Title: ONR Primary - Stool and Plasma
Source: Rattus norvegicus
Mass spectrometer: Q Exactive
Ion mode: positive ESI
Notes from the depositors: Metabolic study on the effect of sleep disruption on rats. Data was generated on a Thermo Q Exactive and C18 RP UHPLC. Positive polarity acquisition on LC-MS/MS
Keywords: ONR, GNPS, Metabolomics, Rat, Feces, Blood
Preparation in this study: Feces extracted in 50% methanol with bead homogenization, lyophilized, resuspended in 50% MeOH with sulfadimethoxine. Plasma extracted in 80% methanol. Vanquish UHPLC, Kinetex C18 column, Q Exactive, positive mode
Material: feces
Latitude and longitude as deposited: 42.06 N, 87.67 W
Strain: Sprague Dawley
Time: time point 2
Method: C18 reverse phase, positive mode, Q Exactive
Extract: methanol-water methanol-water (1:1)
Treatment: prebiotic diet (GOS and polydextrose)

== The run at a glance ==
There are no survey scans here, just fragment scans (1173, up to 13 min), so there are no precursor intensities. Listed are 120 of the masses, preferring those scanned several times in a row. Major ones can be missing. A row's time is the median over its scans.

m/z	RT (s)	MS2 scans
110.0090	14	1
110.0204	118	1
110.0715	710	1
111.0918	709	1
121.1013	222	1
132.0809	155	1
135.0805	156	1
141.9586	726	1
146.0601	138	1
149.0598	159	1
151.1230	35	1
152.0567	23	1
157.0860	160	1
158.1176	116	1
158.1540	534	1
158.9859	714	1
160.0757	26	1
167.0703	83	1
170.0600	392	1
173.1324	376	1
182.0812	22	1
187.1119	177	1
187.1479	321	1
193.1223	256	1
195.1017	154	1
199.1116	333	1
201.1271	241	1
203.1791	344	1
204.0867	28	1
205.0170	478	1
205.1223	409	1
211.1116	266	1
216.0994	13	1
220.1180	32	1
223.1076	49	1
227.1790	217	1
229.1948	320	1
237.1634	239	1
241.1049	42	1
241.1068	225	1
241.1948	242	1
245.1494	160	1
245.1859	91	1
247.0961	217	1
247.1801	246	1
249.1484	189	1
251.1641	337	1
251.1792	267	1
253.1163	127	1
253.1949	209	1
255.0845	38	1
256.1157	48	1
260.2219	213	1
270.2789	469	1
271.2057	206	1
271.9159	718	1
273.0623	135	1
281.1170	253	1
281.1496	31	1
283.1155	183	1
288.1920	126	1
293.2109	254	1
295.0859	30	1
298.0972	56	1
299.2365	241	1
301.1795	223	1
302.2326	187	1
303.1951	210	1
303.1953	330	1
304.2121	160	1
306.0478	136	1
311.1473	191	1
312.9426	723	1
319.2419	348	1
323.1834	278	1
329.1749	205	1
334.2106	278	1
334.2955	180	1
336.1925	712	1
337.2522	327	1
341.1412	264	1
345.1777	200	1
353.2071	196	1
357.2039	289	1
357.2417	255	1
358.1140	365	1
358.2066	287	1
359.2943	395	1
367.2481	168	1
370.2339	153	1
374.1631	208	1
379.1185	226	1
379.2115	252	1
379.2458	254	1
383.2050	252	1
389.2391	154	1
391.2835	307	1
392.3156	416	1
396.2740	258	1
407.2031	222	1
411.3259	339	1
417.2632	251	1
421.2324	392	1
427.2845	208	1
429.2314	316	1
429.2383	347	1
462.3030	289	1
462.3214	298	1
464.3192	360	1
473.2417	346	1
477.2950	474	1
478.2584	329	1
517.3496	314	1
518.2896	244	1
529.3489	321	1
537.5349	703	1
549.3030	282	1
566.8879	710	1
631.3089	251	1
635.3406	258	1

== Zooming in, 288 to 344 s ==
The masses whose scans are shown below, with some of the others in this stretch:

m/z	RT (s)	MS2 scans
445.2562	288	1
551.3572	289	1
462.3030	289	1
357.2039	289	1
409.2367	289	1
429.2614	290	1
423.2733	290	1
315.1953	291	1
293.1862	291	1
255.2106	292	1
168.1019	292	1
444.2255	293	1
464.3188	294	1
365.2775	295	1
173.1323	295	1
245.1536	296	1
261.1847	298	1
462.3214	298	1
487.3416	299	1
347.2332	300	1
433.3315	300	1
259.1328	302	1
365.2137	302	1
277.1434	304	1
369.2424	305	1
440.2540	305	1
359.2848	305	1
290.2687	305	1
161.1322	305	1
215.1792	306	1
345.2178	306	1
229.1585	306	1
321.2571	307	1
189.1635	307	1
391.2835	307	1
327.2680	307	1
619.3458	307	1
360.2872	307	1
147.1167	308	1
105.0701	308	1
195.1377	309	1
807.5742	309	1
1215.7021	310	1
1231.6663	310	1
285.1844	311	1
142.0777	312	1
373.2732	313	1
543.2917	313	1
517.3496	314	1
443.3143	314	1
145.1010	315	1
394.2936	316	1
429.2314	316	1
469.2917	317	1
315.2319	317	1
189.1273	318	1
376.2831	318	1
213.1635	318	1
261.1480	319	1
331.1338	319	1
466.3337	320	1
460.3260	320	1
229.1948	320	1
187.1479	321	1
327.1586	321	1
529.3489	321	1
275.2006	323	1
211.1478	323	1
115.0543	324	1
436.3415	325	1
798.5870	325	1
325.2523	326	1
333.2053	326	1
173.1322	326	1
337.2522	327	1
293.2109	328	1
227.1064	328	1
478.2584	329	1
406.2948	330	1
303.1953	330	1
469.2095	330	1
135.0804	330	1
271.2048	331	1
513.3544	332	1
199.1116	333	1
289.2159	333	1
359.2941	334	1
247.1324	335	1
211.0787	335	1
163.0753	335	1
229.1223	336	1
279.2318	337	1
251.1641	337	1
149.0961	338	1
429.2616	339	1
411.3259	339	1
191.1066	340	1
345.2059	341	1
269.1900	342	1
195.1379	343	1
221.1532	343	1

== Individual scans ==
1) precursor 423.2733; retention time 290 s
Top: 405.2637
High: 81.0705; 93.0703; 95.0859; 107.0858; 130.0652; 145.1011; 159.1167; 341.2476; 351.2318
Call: Likely formula C24H38O6 ([M+H]+, ion C24H39O6+). Estimated probability 0.94.
Fragment ions: 81.0705 C6H9+ | 93.0703 C7H9+ | 95.0859 C7H11+ | 107.0858 C8H11+ | 145.1011 C11H13+ | 159.1167 C12H15+ | 341.2476 C23H33O2+ | 351.2318 C24H31O2+ | 405.2637 C24H37O5+ (H2O lost)

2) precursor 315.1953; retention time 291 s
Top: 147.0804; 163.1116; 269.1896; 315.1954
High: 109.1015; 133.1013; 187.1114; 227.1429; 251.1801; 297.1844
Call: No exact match. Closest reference: 7-hydroxy-1,4a-dimethyl-9-oxo-7-propan-2-yl-2,3,4,4b,5,6,10,10a-octahydrophenanthrene-1-carboxylic acid, CC(C)C1(O)C=C2C(=O)CC3C(C)(C(=O)O)CCCC3(C)C2CC1 ([M+H-H2O]+ 317.2111), shifted by -2.0157 (-H2). That gives C20H27O3+. The scaffold is a hypothesis.
Fragment ions: 109.1015 C8H13+ | 133.1013 C10H13+ | 147.0804 C10H11O+ | 163.1116 C11H15O+ | 187.1114 C13H15O+ | 227.1429 C16H19O+ (C4H8O2 lost) | 251.1801 C19H23+ (CH2O2 + H2O lost) | 269.1896 C19H25O+ (CH2O2 lost) | 297.1844 C20H25O2+ (H2O lost) | 315.1954 precursor

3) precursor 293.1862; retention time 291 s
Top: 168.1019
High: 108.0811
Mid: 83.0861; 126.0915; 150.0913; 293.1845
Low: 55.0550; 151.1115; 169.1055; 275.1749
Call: Ion formula C16H25N2O3+; adduct and structure open. Estimated probability 0.98.
Fragment ions: 83.0861 C6H11+ | 108.0811 C7H10N+ | 126.0915 C7H12NO+ | 150.0913 C9H12NO+ | 168.1019 C9H14NO2+ | 293.1845 precursor

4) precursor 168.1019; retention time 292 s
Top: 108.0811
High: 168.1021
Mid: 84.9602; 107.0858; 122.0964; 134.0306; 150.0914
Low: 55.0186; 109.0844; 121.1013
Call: Ion formula C9H14NO2+; adduct and structure open. Estimated probability 1.00.
Fragment ions: 107.0858 C8H11+ (CH3NO2 lost) | 108.0811 C7H10N+ (C2H4O2 lost) | 122.0964 C8H12N+ (CH2O2 lost) | 150.0914 C9H12NO+ (H2O lost) | 168.1021 precursor

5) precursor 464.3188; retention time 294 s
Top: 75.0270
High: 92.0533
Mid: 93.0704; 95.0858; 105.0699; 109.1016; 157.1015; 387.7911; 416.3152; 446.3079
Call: Likely formula C27H45NO3S ([M+H]+, ion C27H46NO3S+). Estimated probability 0.93. Class: Steroids and steroid derivatives.
Fragment ions: 75.0270 C3H7S+ | 92.0533 C3H10NS+ | 93.0704 C7H9+ | 95.0858 C7H11+ | 105.0699 C8H9+ | 109.1016 C8H13+ | 157.1015 C12H13+ | 416.3152 C26H42NO3+ (CH4S lost) | 446.3079 C27H44NO2S+ (H2O lost)
Ranked candidates for C27H45NO3S [M+H]+: CSCCNC(=O)CCC(C)C1CCC2C3C(=O)CC4CC(O)CCC4(C)C3CCC12C (in silico), p=0.15 | none of these, p=0.85

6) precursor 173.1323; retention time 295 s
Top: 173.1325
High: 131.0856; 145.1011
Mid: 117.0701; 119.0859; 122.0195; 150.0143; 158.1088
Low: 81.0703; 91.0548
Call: Ion formula C13H17+; adduct and structure open. May be an in-source fragment. Estimated probability 1.00.
Fragment ions: 81.0703 C6H9+ (C7H8 lost) | 91.0548 C7H7+ (C6H10 lost) | 117.0701 C9H9+ (C4H8 lost) | 119.0859 C9H11+ (C4H6 lost) | 131.0856 C10H11+ (C3H6 lost) | 145.1011 C11H13+ (C2H4 lost) | 158.1088 C12H14+• | 173.1325 precursor

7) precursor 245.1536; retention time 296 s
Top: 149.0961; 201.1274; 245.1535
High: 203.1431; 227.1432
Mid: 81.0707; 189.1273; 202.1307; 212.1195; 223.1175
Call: Ion formula C16H21O2+; adduct and structure open. Estimated probability 1.00. Class: Benzopyrans.
Fragment ions: 81.0707 C6H9+ | 149.0961 C10H13O+ (C6H8O lost) | 189.1273 C13H17O+ (C3H4O lost) | 201.1274 C14H17O+ (C2H4O lost) | 203.1431 C14H19O+ (C2H2O lost) | 227.1432 C16H19O+ (H2O lost) | 245.1535 precursor

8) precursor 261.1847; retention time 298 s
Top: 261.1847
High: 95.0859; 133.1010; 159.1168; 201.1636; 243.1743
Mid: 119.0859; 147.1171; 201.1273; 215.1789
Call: Ion formula C17H25O2+; adduct and structure open. Estimated probability 0.99.
Fragment ions: 95.0859 C7H11+ | 119.0859 C9H11+ | 133.1010 C10H13+ | 147.1171 C11H15+ | 159.1168 C12H15+ | 201.1273 C14H17O+ (C3H8O lost) | 201.1636 C15H21+ (C2H4O2 lost) | 215.1789 C16H23+ (CH2O2 lost) | 243.1743 C17H23O+ (H2O lost) | 261.1847 precursor

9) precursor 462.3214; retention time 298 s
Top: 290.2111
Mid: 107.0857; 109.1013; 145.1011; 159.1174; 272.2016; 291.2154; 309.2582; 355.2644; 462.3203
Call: Ion formula C27H44NO5+; adduct and structure open. Estimated probability 0.99.
Fragment ions: 107.0857 C8H11+ | 109.1013 C8H13+ | 145.1011 C11H13+ | 159.1174 C12H15+ | 272.2016 C18H26NO+ | 290.2111 C18H28NO2+ | 309.2582 C23H33+ | 355.2644 C24H35O2+ | 462.3203 precursor

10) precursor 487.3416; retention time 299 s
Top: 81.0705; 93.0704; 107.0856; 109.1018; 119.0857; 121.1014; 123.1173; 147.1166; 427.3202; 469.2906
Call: Ion formula C30H47O5+; adduct and structure open. Estimated probability 0.99.
Fragment ions: 81.0705 C6H9+ | 93.0704 C7H9+ | 107.0856 C8H11+ | 109.1018 C8H13+ | 119.0857 C9H11+ | 121.1014 C9H13+ | 123.1173 C9H15+ | 147.1166 C11H15+ | 427.3202 C28H43O3+ (C2H4O2 lost)

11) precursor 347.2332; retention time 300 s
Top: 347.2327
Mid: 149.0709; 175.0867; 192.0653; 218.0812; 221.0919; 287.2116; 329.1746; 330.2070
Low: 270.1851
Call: Likely formula C20H30N2O3 ([M+H]+, ion C20H31N2O3+). Estimated probability 0.89.
Fragment ions: 149.0709 C8H9N2O+ | 175.0867 C10H11N2O+ | 192.0653 C10H10NO3+ | 218.0812 C12H12NO3+ | 221.0919 C11H13N2O3+ | 270.1851 C18H24NO+ (C2H7NO2 lost) | 287.2116 C18H27N2O+ (C2H4O2 lost) | 330.2070 C20H28NO3+ (NH3 lost) | 347.2327 precursor

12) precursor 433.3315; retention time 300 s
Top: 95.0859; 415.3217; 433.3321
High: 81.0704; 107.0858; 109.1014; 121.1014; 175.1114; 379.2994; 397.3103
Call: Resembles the [M+H]+ spectrum of 7-Oxocholesterol (CC(C)CCCC(C)C1CCC2C3C(=O)C=C4CC(O)CCC4(C)C3CCC12C, m/z 401.3414); the precursor differs by +O2. That gives C27H44O4 ([M+H]+). Likely change: two more oxygens. The link is tentative.
Fragment ions: 81.0704 C6H9+ | 95.0859 C7H11+ | 107.0858 C8H11+ | 109.1014 C8H13+ | 121.1014 C9H13+ | 175.1114 C12H15O+ | 397.3103 C27H41O2+ (2 H2O lost) | 415.3217 C27H43O3+ (H2O lost) | 433.3321 precursor

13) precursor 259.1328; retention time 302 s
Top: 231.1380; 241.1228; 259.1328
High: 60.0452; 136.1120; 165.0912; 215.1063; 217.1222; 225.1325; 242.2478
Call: Ion formula C16H19O3+; adduct and structure open. Estimated probability 1.00.
Fragment ions: 165.0912 C10H13O2+ (C6H6O lost) | 215.1063 C14H15O2+ (C2H4O lost) | 217.1222 C14H17O2+ (C2H2O lost) | 231.1380 C15H19O2+ (CO lost) | 241.1228 C16H17O2+ (H2O lost) | 259.1328 precursor
Ranked candidates for C16H20O4 [M+H-H2O]+: CC(=CCC1=C(C)C(=O)C(C)=C(C)C1=O)CCC(=O)O, p=0.22 | Cc1c(C)c(O)c(C=CC2(C)CCC(=O)O2)c(C)c1O, p=0.14 | none of these, p=0.64

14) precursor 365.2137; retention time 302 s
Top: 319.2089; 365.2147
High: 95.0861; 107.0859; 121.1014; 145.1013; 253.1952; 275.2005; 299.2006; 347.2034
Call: Mass differences fit H2O to 347.2034, CH2O2 to 319.2089. Candidate ion formulas, none certain: C21H33O3S+ 0.90. Under C21H33O3S+: fragments: 347.2034 C21H31O2S+, 319.2089 C20H31OS+, 299.2006 C20H27O2+, 275.2005 C18H27O2+, 253.1952 C19H25+, 145.1013 C11H13+, 121.1014 C9H13+, 107.0859 C8H11+, 95.0861 C7H11+. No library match.

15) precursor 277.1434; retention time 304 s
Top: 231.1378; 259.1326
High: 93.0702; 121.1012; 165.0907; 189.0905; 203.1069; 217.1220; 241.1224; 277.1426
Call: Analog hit: Alloalantolactone | C=C1C(=O)OC2CC3(C)CCCC(C)=C3CC12 | [M+H]+ | delta +43.9898 | +CO2. Likely C16H20O4, observed as [M+H]+. The scaffold is a hypothesis.
Fragment ions: 93.0702 C7H9+ | 121.1012 C9H13+ | 165.0907 C10H13O2+ | 189.0905 C12H13O2+ (C4H8O2 lost) | 203.1069 C13H15O2+ (C3H6O2 lost) | 231.1378 C15H19O2+ (CH2O2 lost) | 241.1224 C16H17O2+ (2 H2O lost) | 259.1326 C16H19O3+ (H2O lost) | 277.1426 precursor

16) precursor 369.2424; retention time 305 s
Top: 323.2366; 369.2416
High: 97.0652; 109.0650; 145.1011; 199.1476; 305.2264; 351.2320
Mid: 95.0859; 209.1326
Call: Ion formula C24H33O3+; adduct and structure open. Estimated probability 1.00.
Fragment ions: 95.0859 C7H11+ | 97.0652 C6H9O+ | 109.0650 C7H9O+ | 145.1011 C11H13+ | 199.1476 C15H19+ | 209.1326 C16H17+ | 305.2264 C23H29+ (CH2O2 + H2O lost) | 323.2366 C23H31O+ (CH2O2 lost) | 351.2320 C24H31O2+ (H2O lost) | 369.2416 precursor
Ranked candidates for C24H34O4 [M+H-H2O]+: 3,12-Dioxochol-4-en-24-oic Acid, CC(CCC(=O)O)C1CCC2C3CCC4=CC(=O)CCC4(C)C3CC(=O)C12C, p=0.17 | none of these, p=0.83

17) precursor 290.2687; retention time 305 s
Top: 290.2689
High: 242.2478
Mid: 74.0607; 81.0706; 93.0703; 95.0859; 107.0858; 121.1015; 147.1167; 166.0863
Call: Ion formula probably C16H36NO3+. Estimated probability 0.86.
Fragment ions: 74.0607 C3H8NO+ | 81.0706 C6H9+ | 93.0703 C7H9+ | 95.0859 C7H11+ | 107.0858 C8H11+ | 121.1015 C9H13+ | 147.1167 C11H15+ | 242.2478 C15H32NO+ (CH4O2 lost) | 290.2689 precursor

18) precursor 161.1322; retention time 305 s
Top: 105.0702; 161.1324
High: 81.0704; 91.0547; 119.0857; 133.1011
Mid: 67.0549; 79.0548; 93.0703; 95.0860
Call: Ion formula C12H17+; adduct and structure open. Estimated probability 0.99.
Fragment ions: 67.0549 C5H7+ (C7H10 lost) | 79.0548 C6H7+ (C6H10 lost) | 81.0704 C6H9+ (C6H8 lost) | 91.0547 C7H7+ (C5H10 lost) | 93.0703 C7H9+ (C5H8 lost) | 95.0860 C7H11+ (C5H6 lost) | 105.0702 C8H9+ (C4H8 lost) | 119.0857 C9H11+ (C3H6 lost) | 133.1011 C10H13+ (C2H4 lost) | 161.1324 precursor

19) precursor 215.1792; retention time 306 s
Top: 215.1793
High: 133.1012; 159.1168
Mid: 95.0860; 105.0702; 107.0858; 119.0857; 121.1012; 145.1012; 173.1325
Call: Ion formula C16H23+; adduct and structure open. May be an in-source fragment. Estimated probability 1.00.
Fragment ions: 95.0860 C7H11+ | 105.0702 C8H9+ | 107.0858 C8H11+ | 119.0857 C9H11+ (C7H12 lost) | 121.1012 C9H13+ (C7H10 lost) | 133.1012 C10H13+ (C6H10 lost) | 145.1012 C11H13+ (C5H10 lost) | 159.1168 C12H15+ (C4H8 lost) | 173.1325 C13H17+ (C3H6 lost) | 215.1793 precursor

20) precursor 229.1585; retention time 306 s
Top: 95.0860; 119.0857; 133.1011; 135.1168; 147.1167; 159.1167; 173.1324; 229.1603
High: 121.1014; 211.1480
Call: Ion formula C16H21O+; adduct and structure open. Estimated probability 0.99.
Fragment ions: 95.0860 C7H11+ | 119.0857 C9H11+ | 121.1014 C9H13+ | 133.1011 C10H13+ (C6H8O lost) | 135.1168 C10H15+ (C6H6O lost) | 147.1167 C11H15+ (C5H6O lost) | 159.1167 C12H15+ (C4H6O lost) | 173.1324 C13H17+ (C3H4O lost) | 211.1480 C16H19+ (H2O lost) | 229.1603 precursor

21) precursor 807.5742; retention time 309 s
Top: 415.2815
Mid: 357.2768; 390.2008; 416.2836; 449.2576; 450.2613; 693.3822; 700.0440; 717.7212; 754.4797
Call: Ion formula C48H80NaO8+; adduct and structure open. Estimated probability 0.98. Class: Steroids and steroid derivatives.
Fragment ions: 357.2768 C22H38NaO2+ | 415.2815 C24H40NaO4+ | 450.2613 C25H38O7+•

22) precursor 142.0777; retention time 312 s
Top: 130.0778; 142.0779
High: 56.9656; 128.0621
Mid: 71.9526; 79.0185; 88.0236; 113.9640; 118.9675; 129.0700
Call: Small ions: 129.0700 C10H9+. No confident formula. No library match.

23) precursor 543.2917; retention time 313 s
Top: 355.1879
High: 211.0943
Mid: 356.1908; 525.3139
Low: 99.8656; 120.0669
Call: Likely formula C29H44O8 ([M+Na]+, ion C29H44NaO8+). Estimated probability 0.98.
Fragment ions: 211.0943 C9H16NaO4+ | 355.1879 C20H28NaO4+

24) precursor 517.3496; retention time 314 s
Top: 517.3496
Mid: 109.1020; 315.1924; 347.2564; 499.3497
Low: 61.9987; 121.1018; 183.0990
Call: Tentatively 28-homobrassinolide, CCC(C(C)C)C(O)C(O)C(C)C1CCC2C3COC(=O)C4CC(O)C(O)CC4(C)C3CCC12C (C29H50O6, [M+Na]+). A better scan would help confirm this. Estimated probability 0.69.
Fragment ions: 109.1020 C8H13+ | 121.1018 C9H13+ | 183.0990 C8H16NaO3+ | 315.1924 C18H28NaO3+ | 347.2564 C20H36NaO3+ | 517.3496 precursor
Ranked candidates for C29H50O6 [M+Na]+: 28-homobrassinolide, CCC(C(C)C)C(O)C(O)C(C)C1CCC2C3COC(=O)C4CC(O)C(O)CC4(C)C3CCC12C, p=0.69 | none of these, p=0.31

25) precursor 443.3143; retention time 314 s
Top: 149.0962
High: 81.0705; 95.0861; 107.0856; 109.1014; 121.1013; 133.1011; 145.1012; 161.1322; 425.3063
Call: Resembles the [M+H]+ spectrum of Methyl glycyrrhetinate (COC(=O)C1(C)CCC2(C)CCC3(C)C(=CC(=O)C4C5(C)CCC(O)C(C)(C)C5CCC43C)C2C1, m/z 485.3625); the precursor differs by -C3H6. Ion C28H43O4+, neutral C28H42O4. The scaffold is a hypothesis.
Fragment ions: 81.0705 C6H9+ | 95.0861 C7H11+ | 107.0856 C8H11+ | 109.1014 C8H13+ | 121.1013 C9H13+ | 133.1011 C10H13+ | 145.1012 C11H13+ | 149.0962 C10H13O+ | 161.1322 C12H17+

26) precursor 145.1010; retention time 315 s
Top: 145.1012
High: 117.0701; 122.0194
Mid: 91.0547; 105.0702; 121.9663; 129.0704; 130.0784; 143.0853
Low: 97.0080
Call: Ion formula C11H13+; adduct and structure open. Estimated probability 1.00.
Fragment ions: 91.0547 C7H7+ (C4H6 lost) | 105.0702 C8H9+ (C3H4 lost) | 117.0701 C9H9+ (C2H4 lost) | 129.0704 C10H9+ (CH4 lost) | 130.0784 C10H10+• | 145.1012 precursor
Ranked candidates for C11H14O [M+H-H2O]+: 4-methyl-1,2,3,4-tetrahydronaphthalen-1-ol, CC1CCC(O)c2ccccc21, p=0.04 | 1-methyl-3,4-dihydro-2H-naphthalen-1-ol, CC1(O)CCCc2ccccc21, p=0.04 | 2,2-dimethyl-1,3-dihydroinden-1-ol, CC1(C)Cc2ccccc2C1O, p=0.03 | none of these, p=0.89

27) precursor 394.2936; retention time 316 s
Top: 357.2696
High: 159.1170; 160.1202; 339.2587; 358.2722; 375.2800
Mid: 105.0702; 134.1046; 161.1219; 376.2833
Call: Small ions: 159.1170 C12H15+, 105.0702 C8H9+. No confident formula. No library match.

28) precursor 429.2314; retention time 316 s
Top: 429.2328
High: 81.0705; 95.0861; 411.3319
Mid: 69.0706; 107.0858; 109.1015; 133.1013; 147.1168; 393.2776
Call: Small ions: 147.1168 C11H15+, 133.1013 C10H13+, 109.1015 C8H13+, 107.0858 C8H11+, 95.0861 C7H11+, 81.0705 C6H9+. No confident formula. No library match.

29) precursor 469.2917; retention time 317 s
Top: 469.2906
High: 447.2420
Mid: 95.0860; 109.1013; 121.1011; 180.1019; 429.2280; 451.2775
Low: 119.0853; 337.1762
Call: Ion formula probably C27H42NaO5+. This ion alone may not settle the call.

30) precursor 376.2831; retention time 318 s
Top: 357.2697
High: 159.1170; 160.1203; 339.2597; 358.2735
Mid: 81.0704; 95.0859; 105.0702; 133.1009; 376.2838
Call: Ion formula probably C23H38NO3+.

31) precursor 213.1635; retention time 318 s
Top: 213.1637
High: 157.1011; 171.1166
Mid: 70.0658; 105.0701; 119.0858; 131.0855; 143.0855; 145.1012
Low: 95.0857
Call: Mass differences fit C3H6 to 171.1166, C4H8 to 157.1011, C5H8 to 145.1012. Small ions: 171.1166 C13H15+, 157.1011 C12H13+, 145.1012 C11H13+, 143.0855 C11H11+, 131.0855 C10H11+, 119.0858 C9H11+, 105.0701 C8H9+, 95.0857 C7H11+. No confident formula. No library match.

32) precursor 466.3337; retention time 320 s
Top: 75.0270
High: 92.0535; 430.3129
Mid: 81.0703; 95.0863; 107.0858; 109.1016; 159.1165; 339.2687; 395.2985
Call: Tentatively CSCCNC(=O)CCC(C)C1CCC2C3C(O)CC4CC(O)CCC4(C)C3CCC12C or a related isomer (C27H47NO3S, [M+H]+). Estimated probability 0.51. Class: Steroids and steroid derivatives.
Fragment ions: 75.0270 C3H7S+ | 81.0703 C6H9+ | 92.0535 C3H10NS+ | 95.0863 C7H11+ | 107.0858 C8H11+ | 109.1016 C8H13+ | 159.1165 C12H15+ | 339.2687 C24H35O+ | 395.2985 C24H43O2S+ (C3H5NO lost) | 430.3129 C27H44NOS+ (2 H2O lost)
Ranked candidates for C27H47NO3S [M+H]+: CSCCNC(=O)CCC(C)C1CCC2C3C(O)CC4CC(O)CCC4(C)C3CCC12C, p=0.19 | CSCCNC(=O)CCC(C)C1CCC2C3CCC4CC(O)CCC4(C)C3CC(O)C12C, p=0.08 | CSCCNC(=O)CCC(C)C1CCC2C3CC(O)C4CC(O)CCC4(C)C3CCC12C (in silico), p=0.05 | none of these, p=0.68

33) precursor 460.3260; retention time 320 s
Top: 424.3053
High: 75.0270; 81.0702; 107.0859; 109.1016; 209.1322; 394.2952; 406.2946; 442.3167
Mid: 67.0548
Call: Ion formula probably C24H46NO7+. A better scan would help confirm this. Estimated probability 0.89.
Fragment ions: 67.0548 C5H7+ | 81.0702 C6H9+ | 107.0859 C8H11+ | 109.1016 C8H13+ | 209.1322 C16H17+ | 394.2952 C23H40NO4+ | 406.2946 C24H40NO4+ (3 H2O lost) | 424.3053 C24H42NO5+ (2 H2O lost) | 442.3167 C24H44NO6+ (H2O lost)

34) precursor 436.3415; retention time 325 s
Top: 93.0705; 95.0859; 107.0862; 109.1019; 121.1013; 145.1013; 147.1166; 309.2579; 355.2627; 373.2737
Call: Likely formula C26H42O4 ([M+NH4]+, ion C26H46NO4+). Estimated probability 0.92. Class: Steroids and steroid derivatives.
Fragment ions: 93.0705 C7H9+ | 95.0859 C7H11+ | 107.0862 C8H11+ | 109.1019 C8H13+ | 121.1013 C9H13+ | 145.1013 C11H13+ | 147.1166 C11H15+ | 309.2579 C23H33+ | 355.2627 C24H35O2+ | 373.2737 C24H37O3+
Ranked candidates for C26H42O4 [M+NH4]+: CCOC(=O)CCC(C)C1CCC2C3CCC4CC(O)CCC4(C)C3CC(=O)C12C (in silico), p=0.19 | COC(=O)CCC(C)C1CCC2C3CCC4CC(OC)CCC4(C)C3CC(=O)C12C, p=0.06 | CCC1C(=O)C2C3CCC(C(C)CCC(=O)O)C3(C)CCC2C2(C)CCC(O)CC12, p=0.03 | Maxacalcitol, C=C1C(=CC=C2CCCC3(C)C2CCC3C(C)OCCC(C)(C)O)CC(O)CC1O, p=0.03 | none of these, p=0.69

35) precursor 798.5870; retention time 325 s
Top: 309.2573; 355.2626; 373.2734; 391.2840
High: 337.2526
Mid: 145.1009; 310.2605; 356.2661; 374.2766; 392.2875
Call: Ion formula C48H80NO8+; adduct and structure open. This ion alone may not settle the call. Estimated probability 0.94.
Fragment ions: 145.1009 C11H13+ | 309.2573 C23H33+ | 337.2526 C24H33O+ | 355.2626 C24H35O2+ | 373.2734 C24H37O3+ | 391.2840 C24H39O4+

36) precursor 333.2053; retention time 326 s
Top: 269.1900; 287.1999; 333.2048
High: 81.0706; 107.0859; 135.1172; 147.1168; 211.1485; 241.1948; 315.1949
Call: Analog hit: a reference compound | C=CC1(C)CC(O)C2(CCC3C(C)(C(=O)O)CCCC3(C)C2=O)C1 | [M+H]+ | delta -2.0157 | -H2. That gives C20H28O4 ([M+H]+). Treat the relationship as a lead only.
Fragment ions: 107.0859 C8H11+ | 135.1172 C10H15+ | 147.1168 C11H15+ | 211.1485 C16H19+ | 241.1948 C18H25+ (C2H4O4 lost) | 269.1900 C19H25O+ (CH2O2 + H2O lost) | 287.1999 C19H27O2+ (CH2O2 lost) | 315.1949 C20H27O3+ (H2O lost) | 333.2048 precursor

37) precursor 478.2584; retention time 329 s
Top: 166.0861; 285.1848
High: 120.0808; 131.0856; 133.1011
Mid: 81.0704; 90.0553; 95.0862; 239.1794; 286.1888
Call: Likely formula C29H35NO5 ([M+H]+, ion C29H36NO5+). Estimated probability 0.83.
Fragment ions: 81.0704 C6H9+ | 90.0553 C3H8NO2+ | 95.0862 C7H11+ | 120.0808 C8H10N+ | 131.0856 C10H11+ | 133.1011 C10H13+ | 166.0861 C9H12NO2+ | 239.1794 C18H23+ | 285.1848 C19H25O2+

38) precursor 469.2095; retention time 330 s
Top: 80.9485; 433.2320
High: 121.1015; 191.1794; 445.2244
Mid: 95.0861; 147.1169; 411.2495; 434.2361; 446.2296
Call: Small ions: 147.1169 C11H15+, 121.1015 C9H13+, 95.0861 C7H11+. No confident formula. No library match.

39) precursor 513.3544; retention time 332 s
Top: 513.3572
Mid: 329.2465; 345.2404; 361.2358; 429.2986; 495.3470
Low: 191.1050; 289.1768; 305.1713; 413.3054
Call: Likely formula C30H50O5 ([M+Na]+, ion C30H50NaO5+). Estimated probability 0.93. Class: Prenol lipids.
Fragment ions: 191.1050 C10H16NaO2+ | 289.1768 C16H26NaO3+ | 329.2465 C20H34NaO2+ | 345.2404 C20H34NaO3+ | 361.2358 C20H34NaO4+ | 413.3054 C27H41O3+ | 429.2986 C25H42NaO4+ (C5H8O lost) | 495.3470 C30H48NaO4+ (H2O lost) | 513.3572 precursor

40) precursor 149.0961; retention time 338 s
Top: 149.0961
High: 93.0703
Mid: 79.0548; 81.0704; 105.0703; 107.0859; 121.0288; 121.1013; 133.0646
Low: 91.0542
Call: Ion formula C10H13O+; adduct and structure open. Estimated probability 1.00.
Fragment ions: 79.0548 C6H7+ (C4H6O lost) | 81.0704 C6H9+ (C4H4O lost) | 91.0542 C7H7+ (C3H6O lost) | 93.0703 C7H9+ (C3H4O lost) | 105.0703 C8H9+ (C2H4O lost) | 107.0859 C8H11+ (C2H2O lost) | 121.1013 C9H13+ (CO lost) | 133.0646 C9H9O+ (CH4 lost) | 149.0961 precursor

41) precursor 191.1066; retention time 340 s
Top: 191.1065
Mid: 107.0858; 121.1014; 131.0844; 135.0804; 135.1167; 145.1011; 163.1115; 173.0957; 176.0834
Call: Ion formula C12H15O2+; adduct and structure open. May be an in-source fragment. Estimated probability 1.00.
Fragment ions: 107.0858 C8H11+ (C4H4O2 lost) | 121.1014 C9H13+ (C3H2O2 lost) | 135.0804 C9H11O+ (C3H4O lost) | 135.1167 C10H15+ (C2O2 lost) | 145.1011 C11H13+ (CH2O2 lost) | 163.1115 C11H15O+ (CO lost) | 173.0957 C12H13O+ (H2O lost) | 176.0834 C11H12O2+• | 191.1065 precursor

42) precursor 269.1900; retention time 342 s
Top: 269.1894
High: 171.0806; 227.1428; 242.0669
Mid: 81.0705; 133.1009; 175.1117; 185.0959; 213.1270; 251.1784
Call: Likely formula C19H24O ([M+H]+, ion C19H25O+). Estimated probability 0.74.
Fragment ions: 81.0705 C6H9+ | 133.1009 C10H13+ | 171.0806 C12H11O+ (C7H14 lost) | 175.1117 C12H15O+ (C7H10 lost) | 185.0959 C13H13O+ (C6H12 lost) | 213.1270 C15H17O+ (C4H8 lost) | 227.1428 C16H19O+ (C3H6 lost) | 269.1894 precursor

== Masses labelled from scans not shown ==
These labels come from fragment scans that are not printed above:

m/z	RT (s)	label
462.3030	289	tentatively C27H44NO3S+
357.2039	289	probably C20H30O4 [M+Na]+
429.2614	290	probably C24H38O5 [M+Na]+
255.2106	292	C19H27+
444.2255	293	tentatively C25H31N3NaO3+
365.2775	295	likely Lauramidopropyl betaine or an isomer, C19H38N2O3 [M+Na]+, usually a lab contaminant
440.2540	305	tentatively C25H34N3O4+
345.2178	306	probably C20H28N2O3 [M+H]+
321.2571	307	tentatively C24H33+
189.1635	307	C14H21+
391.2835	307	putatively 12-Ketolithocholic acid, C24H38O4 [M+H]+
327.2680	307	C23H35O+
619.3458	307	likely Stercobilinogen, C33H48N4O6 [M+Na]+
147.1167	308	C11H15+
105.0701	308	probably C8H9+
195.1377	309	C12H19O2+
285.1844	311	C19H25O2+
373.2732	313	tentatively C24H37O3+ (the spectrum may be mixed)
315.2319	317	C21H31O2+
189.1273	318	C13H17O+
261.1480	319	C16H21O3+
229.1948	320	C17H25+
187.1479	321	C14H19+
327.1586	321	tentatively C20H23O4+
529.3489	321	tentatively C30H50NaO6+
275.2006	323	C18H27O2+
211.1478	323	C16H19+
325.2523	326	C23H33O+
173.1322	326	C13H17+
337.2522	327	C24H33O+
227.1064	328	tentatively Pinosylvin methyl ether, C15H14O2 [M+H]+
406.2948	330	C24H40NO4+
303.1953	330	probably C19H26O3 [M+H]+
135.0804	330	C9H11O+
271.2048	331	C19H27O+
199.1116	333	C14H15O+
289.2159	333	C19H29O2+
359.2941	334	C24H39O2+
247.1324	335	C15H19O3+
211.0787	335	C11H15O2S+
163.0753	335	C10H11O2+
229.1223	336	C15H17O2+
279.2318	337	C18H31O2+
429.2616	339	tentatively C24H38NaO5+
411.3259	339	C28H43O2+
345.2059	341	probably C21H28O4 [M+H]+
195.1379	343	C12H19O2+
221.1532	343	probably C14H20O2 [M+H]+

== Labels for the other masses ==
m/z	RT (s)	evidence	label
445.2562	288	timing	probably [M+Na]+ of the molecule that gives 423.2733 (C24H38O6)
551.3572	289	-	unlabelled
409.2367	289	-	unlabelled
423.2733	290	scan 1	probably C24H38O6 [M+H]+
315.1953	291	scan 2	C20H27O3+
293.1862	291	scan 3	C16H25N2O3+
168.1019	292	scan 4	C9H14NO2+
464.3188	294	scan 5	probably C27H45NO3S [M+H]+
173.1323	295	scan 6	C13H17+
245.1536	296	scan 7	C16H21O2+
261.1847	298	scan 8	C17H25O2+
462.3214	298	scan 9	C27H44NO5+
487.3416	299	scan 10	C30H47O5+
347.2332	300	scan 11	probably C20H30N2O3 [M+H]+
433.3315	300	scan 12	probably C27H44O4 [M+H]+
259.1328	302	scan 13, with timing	probably [M+H-H2O]+ of the molecule that gives 277.1434 (C16H20O4)
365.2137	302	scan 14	unlabelled
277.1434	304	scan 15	probably C16H20O4 [M+H]+
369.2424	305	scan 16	C24H33O3+
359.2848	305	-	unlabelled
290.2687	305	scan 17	tentatively C16H36NO3+
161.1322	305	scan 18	C12H17+
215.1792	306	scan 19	C16H23+
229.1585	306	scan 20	C16H21O+
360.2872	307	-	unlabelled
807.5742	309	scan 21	C48H80NaO8+
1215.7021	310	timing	probably [2M+Na]+ of the molecule that gives 619.3458 (likely Stercobilinogen)
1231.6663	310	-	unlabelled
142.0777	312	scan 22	unlabelled
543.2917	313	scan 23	probably C29H44O8 [M+Na]+
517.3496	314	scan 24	tentatively 28-homobrassinolide, C29H50O6 [M+Na]+
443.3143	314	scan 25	probably C28H42O4 [M+H]+
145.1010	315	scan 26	C11H13+
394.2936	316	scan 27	unlabelled
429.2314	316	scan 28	unlabelled
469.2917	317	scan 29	tentatively C27H42NaO5+
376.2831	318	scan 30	tentatively C23H38NO3+
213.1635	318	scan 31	unlabelled
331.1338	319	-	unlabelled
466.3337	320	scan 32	tentatively CSCCNC(=O)CCC(C)C1CCC2C3C(O)CC4CC(O)CCC4(C)C3CCC12C or an isomer, C27H47NO3S [M+H]+
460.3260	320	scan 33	tentatively C24H46NO7+
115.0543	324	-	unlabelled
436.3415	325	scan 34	probably C26H42O4 [M+NH4]+
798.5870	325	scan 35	probably C48H80NO8+
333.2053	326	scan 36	probably C20H28O4 [M+H]+
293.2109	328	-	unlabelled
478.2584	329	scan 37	probably C29H35NO5 [M+H]+
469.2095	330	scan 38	unlabelled
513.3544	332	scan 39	probably C30H50O5 [M+Na]+
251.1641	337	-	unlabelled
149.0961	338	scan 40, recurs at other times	C10H13O+ (perhaps background, or a peak's tail)
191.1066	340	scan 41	C12H15O2+
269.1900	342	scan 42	probably C19H24O [M+H]+

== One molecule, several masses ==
- At 290 s, 2 masses probably come from one molecule, C24H38O6: 423.2733 [M+H]+ and 445.2562 [M+Na]+.
- At 304 s, 2 masses probably come from one molecule, C16H20O4: 277.1434 [M+H]+ and 259.1328 [M+H-H2O]+.
- At 307 s, 2 masses probably come from one molecule, likely Stercobilinogen (C33H48N4O6): 619.3458 [M+Na]+ and 1215.7021 [2M+Na]+.